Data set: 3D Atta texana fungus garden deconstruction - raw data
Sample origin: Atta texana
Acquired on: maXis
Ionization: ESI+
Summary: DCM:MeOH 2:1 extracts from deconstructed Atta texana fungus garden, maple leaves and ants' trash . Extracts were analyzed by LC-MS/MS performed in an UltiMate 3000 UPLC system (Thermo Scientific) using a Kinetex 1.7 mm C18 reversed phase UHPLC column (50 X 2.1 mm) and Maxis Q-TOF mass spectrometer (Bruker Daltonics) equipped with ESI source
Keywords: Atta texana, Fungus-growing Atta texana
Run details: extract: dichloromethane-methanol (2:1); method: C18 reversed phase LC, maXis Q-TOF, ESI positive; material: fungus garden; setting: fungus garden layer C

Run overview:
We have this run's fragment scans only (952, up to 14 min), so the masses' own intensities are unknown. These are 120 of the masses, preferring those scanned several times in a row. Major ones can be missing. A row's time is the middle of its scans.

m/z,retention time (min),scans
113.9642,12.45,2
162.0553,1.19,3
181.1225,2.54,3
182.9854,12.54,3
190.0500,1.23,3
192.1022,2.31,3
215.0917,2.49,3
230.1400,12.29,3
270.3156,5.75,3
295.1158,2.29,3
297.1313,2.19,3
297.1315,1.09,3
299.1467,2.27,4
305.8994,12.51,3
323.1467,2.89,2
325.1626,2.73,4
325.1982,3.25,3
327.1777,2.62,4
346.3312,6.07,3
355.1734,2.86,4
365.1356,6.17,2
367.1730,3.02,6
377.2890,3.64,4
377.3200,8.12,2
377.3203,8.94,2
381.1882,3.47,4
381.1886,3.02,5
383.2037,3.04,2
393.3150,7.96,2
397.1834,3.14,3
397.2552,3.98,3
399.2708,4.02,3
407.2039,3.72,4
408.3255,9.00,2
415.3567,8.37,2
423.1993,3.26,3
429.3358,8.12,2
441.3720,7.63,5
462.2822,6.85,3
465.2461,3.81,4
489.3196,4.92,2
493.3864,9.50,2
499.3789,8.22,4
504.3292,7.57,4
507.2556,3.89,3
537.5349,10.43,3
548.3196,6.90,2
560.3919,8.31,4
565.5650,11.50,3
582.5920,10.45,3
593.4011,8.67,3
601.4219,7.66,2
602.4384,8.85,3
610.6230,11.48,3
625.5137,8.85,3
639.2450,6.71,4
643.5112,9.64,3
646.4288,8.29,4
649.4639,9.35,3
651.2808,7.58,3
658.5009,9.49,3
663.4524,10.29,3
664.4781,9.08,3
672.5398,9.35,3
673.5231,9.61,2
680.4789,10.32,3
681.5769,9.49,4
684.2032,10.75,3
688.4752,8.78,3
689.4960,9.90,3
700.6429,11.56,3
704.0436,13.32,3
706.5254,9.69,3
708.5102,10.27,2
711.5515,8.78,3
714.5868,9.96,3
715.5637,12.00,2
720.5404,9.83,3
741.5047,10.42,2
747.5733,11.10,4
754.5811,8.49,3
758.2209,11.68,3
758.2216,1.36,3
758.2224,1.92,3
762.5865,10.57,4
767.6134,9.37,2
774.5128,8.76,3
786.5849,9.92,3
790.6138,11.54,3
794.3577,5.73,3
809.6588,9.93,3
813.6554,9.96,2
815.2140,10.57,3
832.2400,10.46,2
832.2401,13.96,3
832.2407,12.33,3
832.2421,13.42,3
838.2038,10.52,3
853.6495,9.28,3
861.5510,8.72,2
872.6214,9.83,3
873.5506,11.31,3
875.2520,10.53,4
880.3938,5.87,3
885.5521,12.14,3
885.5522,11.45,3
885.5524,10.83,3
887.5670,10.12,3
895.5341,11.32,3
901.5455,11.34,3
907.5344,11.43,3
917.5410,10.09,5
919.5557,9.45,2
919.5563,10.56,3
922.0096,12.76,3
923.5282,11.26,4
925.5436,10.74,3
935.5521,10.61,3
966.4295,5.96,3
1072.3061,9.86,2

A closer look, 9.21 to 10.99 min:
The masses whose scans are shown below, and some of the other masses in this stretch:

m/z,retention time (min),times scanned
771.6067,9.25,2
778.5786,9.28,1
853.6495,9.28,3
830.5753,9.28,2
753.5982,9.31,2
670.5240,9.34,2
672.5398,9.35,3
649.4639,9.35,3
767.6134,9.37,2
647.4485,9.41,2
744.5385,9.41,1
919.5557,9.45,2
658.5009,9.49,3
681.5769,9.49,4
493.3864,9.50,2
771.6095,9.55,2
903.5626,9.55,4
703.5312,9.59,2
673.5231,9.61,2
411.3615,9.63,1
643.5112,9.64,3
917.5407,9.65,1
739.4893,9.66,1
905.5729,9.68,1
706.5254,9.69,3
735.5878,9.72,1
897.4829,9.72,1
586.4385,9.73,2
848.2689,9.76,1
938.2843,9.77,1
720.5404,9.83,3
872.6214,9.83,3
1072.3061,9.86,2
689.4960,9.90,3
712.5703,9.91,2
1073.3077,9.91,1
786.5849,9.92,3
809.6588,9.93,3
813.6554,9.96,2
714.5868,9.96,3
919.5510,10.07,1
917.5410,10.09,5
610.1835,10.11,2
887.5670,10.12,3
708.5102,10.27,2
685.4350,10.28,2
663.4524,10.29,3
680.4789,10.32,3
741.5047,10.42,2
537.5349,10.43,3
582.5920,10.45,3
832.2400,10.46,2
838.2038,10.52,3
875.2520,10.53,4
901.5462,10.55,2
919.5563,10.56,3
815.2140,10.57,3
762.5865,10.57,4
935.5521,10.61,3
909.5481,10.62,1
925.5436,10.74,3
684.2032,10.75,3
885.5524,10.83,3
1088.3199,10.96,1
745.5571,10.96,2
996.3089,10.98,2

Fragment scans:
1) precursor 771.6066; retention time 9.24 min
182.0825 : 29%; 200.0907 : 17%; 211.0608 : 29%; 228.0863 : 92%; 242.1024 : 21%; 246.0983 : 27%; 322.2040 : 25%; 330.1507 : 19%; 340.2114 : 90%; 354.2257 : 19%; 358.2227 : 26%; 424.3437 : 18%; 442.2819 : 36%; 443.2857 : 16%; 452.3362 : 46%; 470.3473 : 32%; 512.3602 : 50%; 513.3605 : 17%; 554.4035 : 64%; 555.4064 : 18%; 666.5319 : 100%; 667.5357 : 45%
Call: Ion C43H83N2O9+, likely [M+NH4]+ of C43H79NO9; structure open.
Assigned peaks:
200.0907 = C9H14NO4+
211.0608 = C10H11O5+
228.0863 = C10H14NO5+
242.1024 = C11H16NO5+
246.0983 = C10H16NO6+
322.2040 = C21H26N2O+•
340.2114 = C18H30NO5+
354.2257 = C19H32NO5+
358.2227 = C18H32NO6+
442.2819 = C23H40NO7+
452.3362 = C26H46NO5+
470.3473 = C26H48NO6+
512.3602 = C28H50NO7+
554.4035 = C31H56NO7+
666.5319 = C39H72NO7+ (loss of C4H11NO2)

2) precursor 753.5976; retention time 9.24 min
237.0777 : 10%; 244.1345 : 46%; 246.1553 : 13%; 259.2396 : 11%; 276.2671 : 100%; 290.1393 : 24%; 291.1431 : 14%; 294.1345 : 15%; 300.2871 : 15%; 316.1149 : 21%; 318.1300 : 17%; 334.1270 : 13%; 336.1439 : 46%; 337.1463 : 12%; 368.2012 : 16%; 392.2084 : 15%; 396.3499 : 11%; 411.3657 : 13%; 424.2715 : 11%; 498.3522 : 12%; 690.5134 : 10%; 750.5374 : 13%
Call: Best ion formula, uncertain: C43H81N2O8+.
Assigned peaks:
276.2671 = C19H34N+
290.1393 = C16H20NO4+
291.1431 = C13H23O7+
294.1345 = C15H20NO5+
316.1149 = C14H20O8+•
318.1300 = C14H22O8+•
334.1270 = C17H20NO6+
336.1439 = C17H22NO6+
396.3499 = C27H44N2+•
498.3522 = C28H50O7+•

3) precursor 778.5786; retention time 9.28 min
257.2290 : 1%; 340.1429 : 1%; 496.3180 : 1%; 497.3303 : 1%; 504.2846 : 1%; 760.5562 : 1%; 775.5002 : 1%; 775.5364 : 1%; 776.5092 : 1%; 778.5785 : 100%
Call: Best ion formula, uncertain: C43H81NNaO9+. A better scan would help confirm this.

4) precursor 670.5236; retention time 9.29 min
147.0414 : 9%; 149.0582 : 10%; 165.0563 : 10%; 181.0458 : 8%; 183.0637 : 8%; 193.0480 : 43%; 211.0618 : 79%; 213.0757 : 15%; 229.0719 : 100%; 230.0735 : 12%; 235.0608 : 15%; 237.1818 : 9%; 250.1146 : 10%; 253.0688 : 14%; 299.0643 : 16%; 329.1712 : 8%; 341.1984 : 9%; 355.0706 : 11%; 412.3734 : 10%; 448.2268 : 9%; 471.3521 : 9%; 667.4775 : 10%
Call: Best ion formula, uncertain: C38H72NO8+. A better scan would help confirm this.

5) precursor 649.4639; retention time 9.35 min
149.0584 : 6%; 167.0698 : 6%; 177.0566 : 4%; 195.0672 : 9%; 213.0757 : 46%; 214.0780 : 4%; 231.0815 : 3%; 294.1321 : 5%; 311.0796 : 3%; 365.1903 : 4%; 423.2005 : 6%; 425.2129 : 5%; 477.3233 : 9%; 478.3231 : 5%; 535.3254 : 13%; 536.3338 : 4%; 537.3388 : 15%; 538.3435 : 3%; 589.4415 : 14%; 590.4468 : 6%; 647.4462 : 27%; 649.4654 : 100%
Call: Losses from the precursor: C2H4O2 to 589.4415.

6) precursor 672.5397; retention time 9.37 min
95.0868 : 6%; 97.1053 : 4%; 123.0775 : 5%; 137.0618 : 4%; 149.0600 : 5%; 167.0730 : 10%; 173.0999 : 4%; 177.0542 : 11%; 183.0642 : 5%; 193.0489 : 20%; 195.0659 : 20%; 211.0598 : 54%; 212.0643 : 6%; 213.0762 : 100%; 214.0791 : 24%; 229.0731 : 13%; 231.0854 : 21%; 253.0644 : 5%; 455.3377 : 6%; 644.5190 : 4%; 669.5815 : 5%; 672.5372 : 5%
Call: Best ion formula, uncertain: C38H74NO8+.
Assigned peaks:
149.0600 = C9H9O2+
167.0730 = C12H9N+•
177.0542 = C10H9O3+
183.0642 = C9H11O4+
193.0489 = C10H9O4+
195.0659 = C10H11O4+
211.0598 = C10H11O5+
213.0762 = C10H13O5+
231.0854 = C10H15O6+
455.3377 = C26H47O6+
672.5372 = C38H74NO8+ precursor

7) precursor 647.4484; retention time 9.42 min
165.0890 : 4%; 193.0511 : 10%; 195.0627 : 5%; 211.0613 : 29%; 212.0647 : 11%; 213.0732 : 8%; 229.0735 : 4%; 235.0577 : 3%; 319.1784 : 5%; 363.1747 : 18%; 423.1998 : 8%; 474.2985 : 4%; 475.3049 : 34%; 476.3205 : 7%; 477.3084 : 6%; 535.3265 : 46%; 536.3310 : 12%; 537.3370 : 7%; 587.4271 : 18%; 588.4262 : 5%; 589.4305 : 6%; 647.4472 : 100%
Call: Ion C36H64NaO8+, likely [M+Na]+ of C36H64O8; structure open. A better scan would help confirm this.
Assigned peaks:
165.0890 = C8H14NaO2+
195.0627 = C8H12NaO4+
213.0732 = C8H14NaO5+
235.0577 = C10H12NaO5+
423.1998 = C20H32NaO8+
475.3049 = C26H44NaO6+ (loss of C10H20O2)
535.3265 = C28H48NaO8+ (loss of C8H16)
537.3370 = C28H50NaO8+ (loss of C8H14)
587.4271 = C34H60NaO6+ (loss of C2H4O2)
647.4472 = C36H64NaO8+ precursor

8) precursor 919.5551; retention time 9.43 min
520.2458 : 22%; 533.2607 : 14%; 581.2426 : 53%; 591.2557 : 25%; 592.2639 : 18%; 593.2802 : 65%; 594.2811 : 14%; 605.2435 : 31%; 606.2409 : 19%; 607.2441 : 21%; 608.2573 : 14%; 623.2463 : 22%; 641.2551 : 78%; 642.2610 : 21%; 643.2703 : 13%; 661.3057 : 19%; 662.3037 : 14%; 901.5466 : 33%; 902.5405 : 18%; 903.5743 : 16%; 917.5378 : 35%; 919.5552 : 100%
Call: Ion C55H75N4O8+, likely [M+H]+ of C55H74N4O8; structure open.
Assigned peaks:
533.2607 = C26H37N4O8+
581.2426 = C35H35NO7+•
591.2557 = C32H37N3O8+•
592.2639 = C32H38N3O8+
605.2435 = C37H35NO7+•
607.2441 = C36H35N2O7+
623.2463 = C35H35N4O7+
661.3057 = C41H43NO7+•
901.5466 = C55H73N4O7+ (loss of H2O)
919.5552 = C55H75N4O8+ precursor

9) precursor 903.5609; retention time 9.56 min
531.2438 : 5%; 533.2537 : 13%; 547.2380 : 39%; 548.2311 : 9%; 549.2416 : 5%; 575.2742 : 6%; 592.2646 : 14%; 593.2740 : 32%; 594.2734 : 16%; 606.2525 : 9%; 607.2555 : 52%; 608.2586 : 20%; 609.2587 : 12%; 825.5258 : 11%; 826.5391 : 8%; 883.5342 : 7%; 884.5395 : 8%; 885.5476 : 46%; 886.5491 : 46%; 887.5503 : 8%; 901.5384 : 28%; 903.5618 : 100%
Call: Ion C55H75N4O7+, likely [M+H]+ of C55H74N4O7; structure open.
Assigned peaks:
548.2311 = C34H32N2O5+•
575.2742 = C33H39N2O7+
592.2646 = C35H36N4O5+•
593.2740 = C35H37N4O5+
594.2734 = C36H38N2O6+•
607.2555 = C35H35N4O6+
825.5258 = C50H71N3O7+•
884.5395 = C55H72N4O6+•
885.5476 = C55H73N4O6+ (loss of H2O)
903.5618 = C55H75N4O7+ precursor

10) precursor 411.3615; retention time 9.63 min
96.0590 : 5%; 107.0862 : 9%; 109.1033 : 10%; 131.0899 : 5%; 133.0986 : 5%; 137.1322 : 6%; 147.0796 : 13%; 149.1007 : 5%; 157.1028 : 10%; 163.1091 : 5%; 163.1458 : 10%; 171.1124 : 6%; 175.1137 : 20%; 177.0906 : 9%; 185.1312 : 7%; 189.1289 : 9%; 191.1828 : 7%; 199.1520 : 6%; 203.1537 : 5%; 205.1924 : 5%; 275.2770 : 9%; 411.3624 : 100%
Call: Best ion formula, uncertain: C29H47O+.

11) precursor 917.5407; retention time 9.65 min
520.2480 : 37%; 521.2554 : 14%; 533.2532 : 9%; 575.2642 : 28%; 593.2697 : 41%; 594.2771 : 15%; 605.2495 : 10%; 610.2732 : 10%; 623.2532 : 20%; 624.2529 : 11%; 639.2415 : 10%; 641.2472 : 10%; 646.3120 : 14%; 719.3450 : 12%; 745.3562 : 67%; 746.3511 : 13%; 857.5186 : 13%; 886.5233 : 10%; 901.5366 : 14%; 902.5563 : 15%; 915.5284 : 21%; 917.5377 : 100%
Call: Losses from the precursor: C2H4O2 to 857.5186.

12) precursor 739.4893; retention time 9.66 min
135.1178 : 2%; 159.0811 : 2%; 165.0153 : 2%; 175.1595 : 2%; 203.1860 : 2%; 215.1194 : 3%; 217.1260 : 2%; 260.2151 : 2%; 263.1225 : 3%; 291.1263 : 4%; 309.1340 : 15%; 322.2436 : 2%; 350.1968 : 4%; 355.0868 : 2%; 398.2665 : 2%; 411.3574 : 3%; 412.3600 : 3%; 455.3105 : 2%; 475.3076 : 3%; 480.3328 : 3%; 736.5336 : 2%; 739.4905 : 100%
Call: No annotation.

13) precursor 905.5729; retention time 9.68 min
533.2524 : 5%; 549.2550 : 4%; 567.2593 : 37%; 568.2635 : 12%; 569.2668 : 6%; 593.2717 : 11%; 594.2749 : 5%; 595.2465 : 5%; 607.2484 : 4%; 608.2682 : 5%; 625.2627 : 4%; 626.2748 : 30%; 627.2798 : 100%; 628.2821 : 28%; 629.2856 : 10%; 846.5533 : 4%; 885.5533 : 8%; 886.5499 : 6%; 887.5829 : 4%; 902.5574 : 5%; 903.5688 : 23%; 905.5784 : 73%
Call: Best ion formula, uncertain: C55H75N4O7+. The selected precursor is its M+2 isotope peak.

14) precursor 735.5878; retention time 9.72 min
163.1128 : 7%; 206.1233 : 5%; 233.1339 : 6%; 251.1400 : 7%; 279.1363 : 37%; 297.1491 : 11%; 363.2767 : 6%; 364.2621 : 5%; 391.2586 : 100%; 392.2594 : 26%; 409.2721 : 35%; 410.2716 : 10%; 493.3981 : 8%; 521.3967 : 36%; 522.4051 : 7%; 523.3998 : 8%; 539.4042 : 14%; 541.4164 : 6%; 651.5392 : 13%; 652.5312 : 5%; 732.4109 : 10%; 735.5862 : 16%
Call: Best ion formula, uncertain: C43H79N2O7+.
Assigned peaks:
251.1400 = C13H19N2O3+
279.1363 = C19H19O2+
297.1491 = C19H21O3+
364.2621 = C25H34NO+
391.2586 = C22H35N2O4+
493.3981 = C29H53N2O4+
521.3967 = C30H53N2O5+
539.4042 = C30H55N2O6+ (loss of C13H24O)
652.5312 = C42H70NO4+
735.5862 = C43H79N2O7+ precursor

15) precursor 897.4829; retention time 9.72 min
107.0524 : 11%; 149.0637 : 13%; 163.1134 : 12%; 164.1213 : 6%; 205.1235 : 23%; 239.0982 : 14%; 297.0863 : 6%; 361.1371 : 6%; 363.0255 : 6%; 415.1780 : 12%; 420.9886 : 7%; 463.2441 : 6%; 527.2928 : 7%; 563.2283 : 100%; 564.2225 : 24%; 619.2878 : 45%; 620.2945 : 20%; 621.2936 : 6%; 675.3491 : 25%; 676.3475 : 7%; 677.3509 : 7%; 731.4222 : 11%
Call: Best ion formula, uncertain: C53H69O12+.
Assigned peaks:
463.2441 = C36H31+
527.2928 = C38H39O2+
563.2283 = C32H35O9+
564.2225 = C28H36O12+•
619.2878 = C36H43O9+
620.2945 = C36H44O9+•
675.3491 = C40H51O9+
Chance of each structure for C53H68O12 [M+H]+:
CC(C)(C)c1cc(CCC(=O)OCC(COC(=O)CCc2ccc(O)cc2)(COC(=O)CCc2ccc(O)cc2)COC(=O)CCc2cc(C(C)(C)C)c(O)c(C(C)(C)C)c2)ccc1O (in silico), p=14%
not listed, p=86%

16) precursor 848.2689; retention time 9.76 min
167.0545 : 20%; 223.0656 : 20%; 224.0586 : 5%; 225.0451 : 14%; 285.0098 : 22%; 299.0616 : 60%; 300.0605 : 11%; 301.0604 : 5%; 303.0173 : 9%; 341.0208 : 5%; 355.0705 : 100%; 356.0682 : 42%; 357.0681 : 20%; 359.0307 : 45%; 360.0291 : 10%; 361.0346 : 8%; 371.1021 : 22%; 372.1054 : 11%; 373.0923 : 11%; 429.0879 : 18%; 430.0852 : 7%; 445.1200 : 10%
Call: Reads as siloxane background ion.

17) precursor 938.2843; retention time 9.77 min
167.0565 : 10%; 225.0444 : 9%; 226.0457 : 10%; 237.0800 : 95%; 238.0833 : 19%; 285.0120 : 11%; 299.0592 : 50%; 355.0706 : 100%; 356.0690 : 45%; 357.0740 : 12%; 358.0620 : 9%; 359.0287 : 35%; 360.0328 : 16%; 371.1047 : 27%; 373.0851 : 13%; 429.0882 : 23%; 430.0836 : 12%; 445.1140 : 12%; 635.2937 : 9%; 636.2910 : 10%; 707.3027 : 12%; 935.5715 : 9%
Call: Reads as siloxane background ion.

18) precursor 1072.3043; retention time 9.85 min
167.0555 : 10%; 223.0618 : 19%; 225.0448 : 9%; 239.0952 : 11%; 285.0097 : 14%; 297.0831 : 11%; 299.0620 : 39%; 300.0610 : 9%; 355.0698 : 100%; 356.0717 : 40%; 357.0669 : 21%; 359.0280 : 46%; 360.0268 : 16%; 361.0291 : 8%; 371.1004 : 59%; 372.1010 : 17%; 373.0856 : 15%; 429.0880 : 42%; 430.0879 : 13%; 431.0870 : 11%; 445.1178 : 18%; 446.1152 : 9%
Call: Reads as siloxane background ion.

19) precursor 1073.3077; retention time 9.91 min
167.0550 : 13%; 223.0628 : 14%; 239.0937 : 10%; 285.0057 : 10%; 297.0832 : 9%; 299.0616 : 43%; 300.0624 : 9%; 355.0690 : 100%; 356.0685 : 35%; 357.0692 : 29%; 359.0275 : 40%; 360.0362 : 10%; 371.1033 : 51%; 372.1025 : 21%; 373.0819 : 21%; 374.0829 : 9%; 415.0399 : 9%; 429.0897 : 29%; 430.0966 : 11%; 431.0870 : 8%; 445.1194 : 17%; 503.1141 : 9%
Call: Reads as siloxane background ion.

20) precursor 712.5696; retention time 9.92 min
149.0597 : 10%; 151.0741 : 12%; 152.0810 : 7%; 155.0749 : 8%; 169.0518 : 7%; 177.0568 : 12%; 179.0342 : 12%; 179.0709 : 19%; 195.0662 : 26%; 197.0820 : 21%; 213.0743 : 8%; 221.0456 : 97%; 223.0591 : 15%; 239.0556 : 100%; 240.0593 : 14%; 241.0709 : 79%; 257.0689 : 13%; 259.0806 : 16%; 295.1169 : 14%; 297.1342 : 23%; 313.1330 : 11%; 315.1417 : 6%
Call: Fragments with one fitting formula: 152.0810 C7H10N3O+.

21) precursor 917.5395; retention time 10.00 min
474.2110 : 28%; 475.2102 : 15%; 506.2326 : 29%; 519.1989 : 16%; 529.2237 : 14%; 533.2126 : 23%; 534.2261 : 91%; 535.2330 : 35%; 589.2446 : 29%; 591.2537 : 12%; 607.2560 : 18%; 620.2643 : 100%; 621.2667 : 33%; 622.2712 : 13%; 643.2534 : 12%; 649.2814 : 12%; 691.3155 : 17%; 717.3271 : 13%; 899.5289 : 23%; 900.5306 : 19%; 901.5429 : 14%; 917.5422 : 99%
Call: Ion C55H73N4O8+, likely [M+H]+ of C55H72N4O8; structure open. A better scan would help confirm this.
Assigned peaks:
474.2110 = C25H32NO8+
506.2326 = C33H32NO4+
519.1989 = C30H31O8+
533.2126 = C29H31N3O7+•
534.2261 = C34H32NO5+
589.2446 = C35H33N4O5+
607.2560 = C35H35N4O6+
620.2643 = C38H38NO7+
643.2534 = C40H37NO7+•
649.2814 = C40H41O8+
691.3155 = C40H43N4O7+
717.3271 = C42H45N4O7+
899.5289 = C55H71N4O7+ (loss of H2O)
917.5422 = C55H73N4O8+ precursor

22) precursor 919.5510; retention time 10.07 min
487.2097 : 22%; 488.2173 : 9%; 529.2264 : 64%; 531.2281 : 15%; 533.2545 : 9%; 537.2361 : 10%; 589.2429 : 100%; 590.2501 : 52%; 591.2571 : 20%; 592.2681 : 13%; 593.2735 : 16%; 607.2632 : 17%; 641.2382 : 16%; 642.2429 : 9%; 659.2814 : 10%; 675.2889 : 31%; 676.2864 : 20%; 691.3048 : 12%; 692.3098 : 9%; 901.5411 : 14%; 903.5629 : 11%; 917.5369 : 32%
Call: Best ion formula, uncertain: C55H73N4O8+. The selected precursor is its M+2 isotope peak.

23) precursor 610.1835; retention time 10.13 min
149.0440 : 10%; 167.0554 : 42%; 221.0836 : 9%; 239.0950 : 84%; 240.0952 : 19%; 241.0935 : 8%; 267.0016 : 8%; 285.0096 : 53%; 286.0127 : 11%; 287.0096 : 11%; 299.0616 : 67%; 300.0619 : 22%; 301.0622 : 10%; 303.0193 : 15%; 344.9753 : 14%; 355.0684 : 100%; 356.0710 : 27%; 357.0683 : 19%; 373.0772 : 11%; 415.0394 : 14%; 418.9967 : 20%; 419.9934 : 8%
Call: Reads as siloxane background ion.

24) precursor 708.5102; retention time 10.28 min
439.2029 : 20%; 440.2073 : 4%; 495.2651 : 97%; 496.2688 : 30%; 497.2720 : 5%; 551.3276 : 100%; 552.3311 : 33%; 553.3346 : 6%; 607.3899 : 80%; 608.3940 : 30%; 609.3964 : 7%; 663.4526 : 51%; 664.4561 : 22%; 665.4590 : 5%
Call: Losses from the precursor: C2H7N to 663.4526. Candidate ion formulas, none certain: C37H76NO7P2+, score 0.12.

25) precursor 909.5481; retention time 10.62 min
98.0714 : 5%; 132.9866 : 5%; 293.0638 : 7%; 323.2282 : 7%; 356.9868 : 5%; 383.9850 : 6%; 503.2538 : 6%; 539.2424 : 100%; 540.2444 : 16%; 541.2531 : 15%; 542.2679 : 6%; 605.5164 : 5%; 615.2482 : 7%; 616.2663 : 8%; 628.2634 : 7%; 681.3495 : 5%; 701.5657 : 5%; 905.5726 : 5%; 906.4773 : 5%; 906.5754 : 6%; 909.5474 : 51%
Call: Best ion formula, uncertain: C55H74N4NaO6+. Another ion of the same compound would help confirm this.
Assigned peaks:
98.0714 = C4H8N3+
293.0638 = C13H10N4NaO3+
323.2282 = C13H31N4O5+
541.2531 = C32H38NaO6+
628.2634 = C38H39NNaO6+
909.5474 = C55H74N4NaO6+ precursor

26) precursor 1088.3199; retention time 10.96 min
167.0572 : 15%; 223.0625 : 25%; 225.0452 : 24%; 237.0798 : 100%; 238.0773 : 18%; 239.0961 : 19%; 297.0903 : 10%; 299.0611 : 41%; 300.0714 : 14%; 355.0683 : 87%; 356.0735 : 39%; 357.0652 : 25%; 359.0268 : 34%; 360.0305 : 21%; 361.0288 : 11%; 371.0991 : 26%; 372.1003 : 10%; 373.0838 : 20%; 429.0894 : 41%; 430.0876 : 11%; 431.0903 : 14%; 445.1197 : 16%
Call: Reads as siloxane background ion.

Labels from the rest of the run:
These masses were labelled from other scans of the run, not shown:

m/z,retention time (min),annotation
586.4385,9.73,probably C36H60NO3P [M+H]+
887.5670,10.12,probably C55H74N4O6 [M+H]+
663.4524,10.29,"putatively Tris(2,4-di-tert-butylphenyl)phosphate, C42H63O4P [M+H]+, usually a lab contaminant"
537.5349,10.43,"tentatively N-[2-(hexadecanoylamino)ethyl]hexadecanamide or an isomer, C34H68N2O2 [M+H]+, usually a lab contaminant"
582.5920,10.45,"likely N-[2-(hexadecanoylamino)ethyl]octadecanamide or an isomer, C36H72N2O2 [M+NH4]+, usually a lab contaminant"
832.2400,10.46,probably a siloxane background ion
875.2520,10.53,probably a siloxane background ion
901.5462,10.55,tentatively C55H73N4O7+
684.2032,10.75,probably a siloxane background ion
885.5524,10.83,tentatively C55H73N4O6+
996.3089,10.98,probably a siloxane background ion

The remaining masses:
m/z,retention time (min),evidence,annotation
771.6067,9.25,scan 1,probably C43H79NO9 [M+NH4]+
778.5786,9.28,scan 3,tentatively C43H81NNaO9+
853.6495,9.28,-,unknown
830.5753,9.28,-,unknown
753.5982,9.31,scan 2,tentatively C43H81N2O8+
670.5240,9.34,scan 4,tentatively C38H72NO8+
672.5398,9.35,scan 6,tentatively C38H74NO8+
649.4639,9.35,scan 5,unknown
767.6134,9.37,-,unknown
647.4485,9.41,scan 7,probably C36H64O8 [M+Na]+
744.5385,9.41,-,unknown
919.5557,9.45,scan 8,probably C55H74N4O8 [M+H]+
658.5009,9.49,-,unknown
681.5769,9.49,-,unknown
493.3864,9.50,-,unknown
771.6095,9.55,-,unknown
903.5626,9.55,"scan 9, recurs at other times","probably C55H74N4O7 [M+H]+ (perhaps background, or a peak's tail)"
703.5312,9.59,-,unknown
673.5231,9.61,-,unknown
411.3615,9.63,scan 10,tentatively C29H47O+
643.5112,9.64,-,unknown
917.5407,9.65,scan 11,unknown
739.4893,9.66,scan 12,unknown
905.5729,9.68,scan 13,perhaps an isotope peak of C55H75N4O7+
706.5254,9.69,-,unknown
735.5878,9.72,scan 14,tentatively C43H79N2O7+
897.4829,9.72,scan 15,tentatively C53H69O12+
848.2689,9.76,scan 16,probably a siloxane background ion
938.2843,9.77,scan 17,probably a siloxane background ion
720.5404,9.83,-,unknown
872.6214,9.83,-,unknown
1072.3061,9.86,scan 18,probably a siloxane background ion
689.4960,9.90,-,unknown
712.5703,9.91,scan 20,unknown
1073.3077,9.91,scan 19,probably a siloxane background ion
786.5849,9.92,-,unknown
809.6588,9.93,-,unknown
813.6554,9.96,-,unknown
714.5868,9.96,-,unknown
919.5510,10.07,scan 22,perhaps an isotope peak of C55H73N4O8+
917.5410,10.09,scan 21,probably C55H72N4O8 [M+H]+
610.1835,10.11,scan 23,probably a siloxane background ion
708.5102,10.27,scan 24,unknown
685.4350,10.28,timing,"probably [M+Na]+ of the molecule that gives 663.4524 (putatively Tris(2,4-di-tert-butylphenyl)phosphate), usually a lab contaminant"
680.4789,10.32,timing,"probably [M+NH4]+ of the molecule that gives 663.4524 (putatively Tris(2,4-di-tert-butylphenyl)phosphate), usually a lab contaminant"
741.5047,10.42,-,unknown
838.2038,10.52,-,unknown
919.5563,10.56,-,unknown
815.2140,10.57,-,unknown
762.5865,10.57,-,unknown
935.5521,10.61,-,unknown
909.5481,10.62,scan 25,tentatively C55H74N4NaO6+
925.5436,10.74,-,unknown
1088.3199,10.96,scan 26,probably a siloxane background ion
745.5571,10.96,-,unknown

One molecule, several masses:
- At 10.29 min, 3 masses probably come from one molecule, putatively Tris(2,4-di-tert-butylphenyl)phosphate (C42H63O4P), usually a lab contaminant: 663.4524 [M+H]+, 685.4350 [M+Na]+ and 680.4789 [M+NH4]+.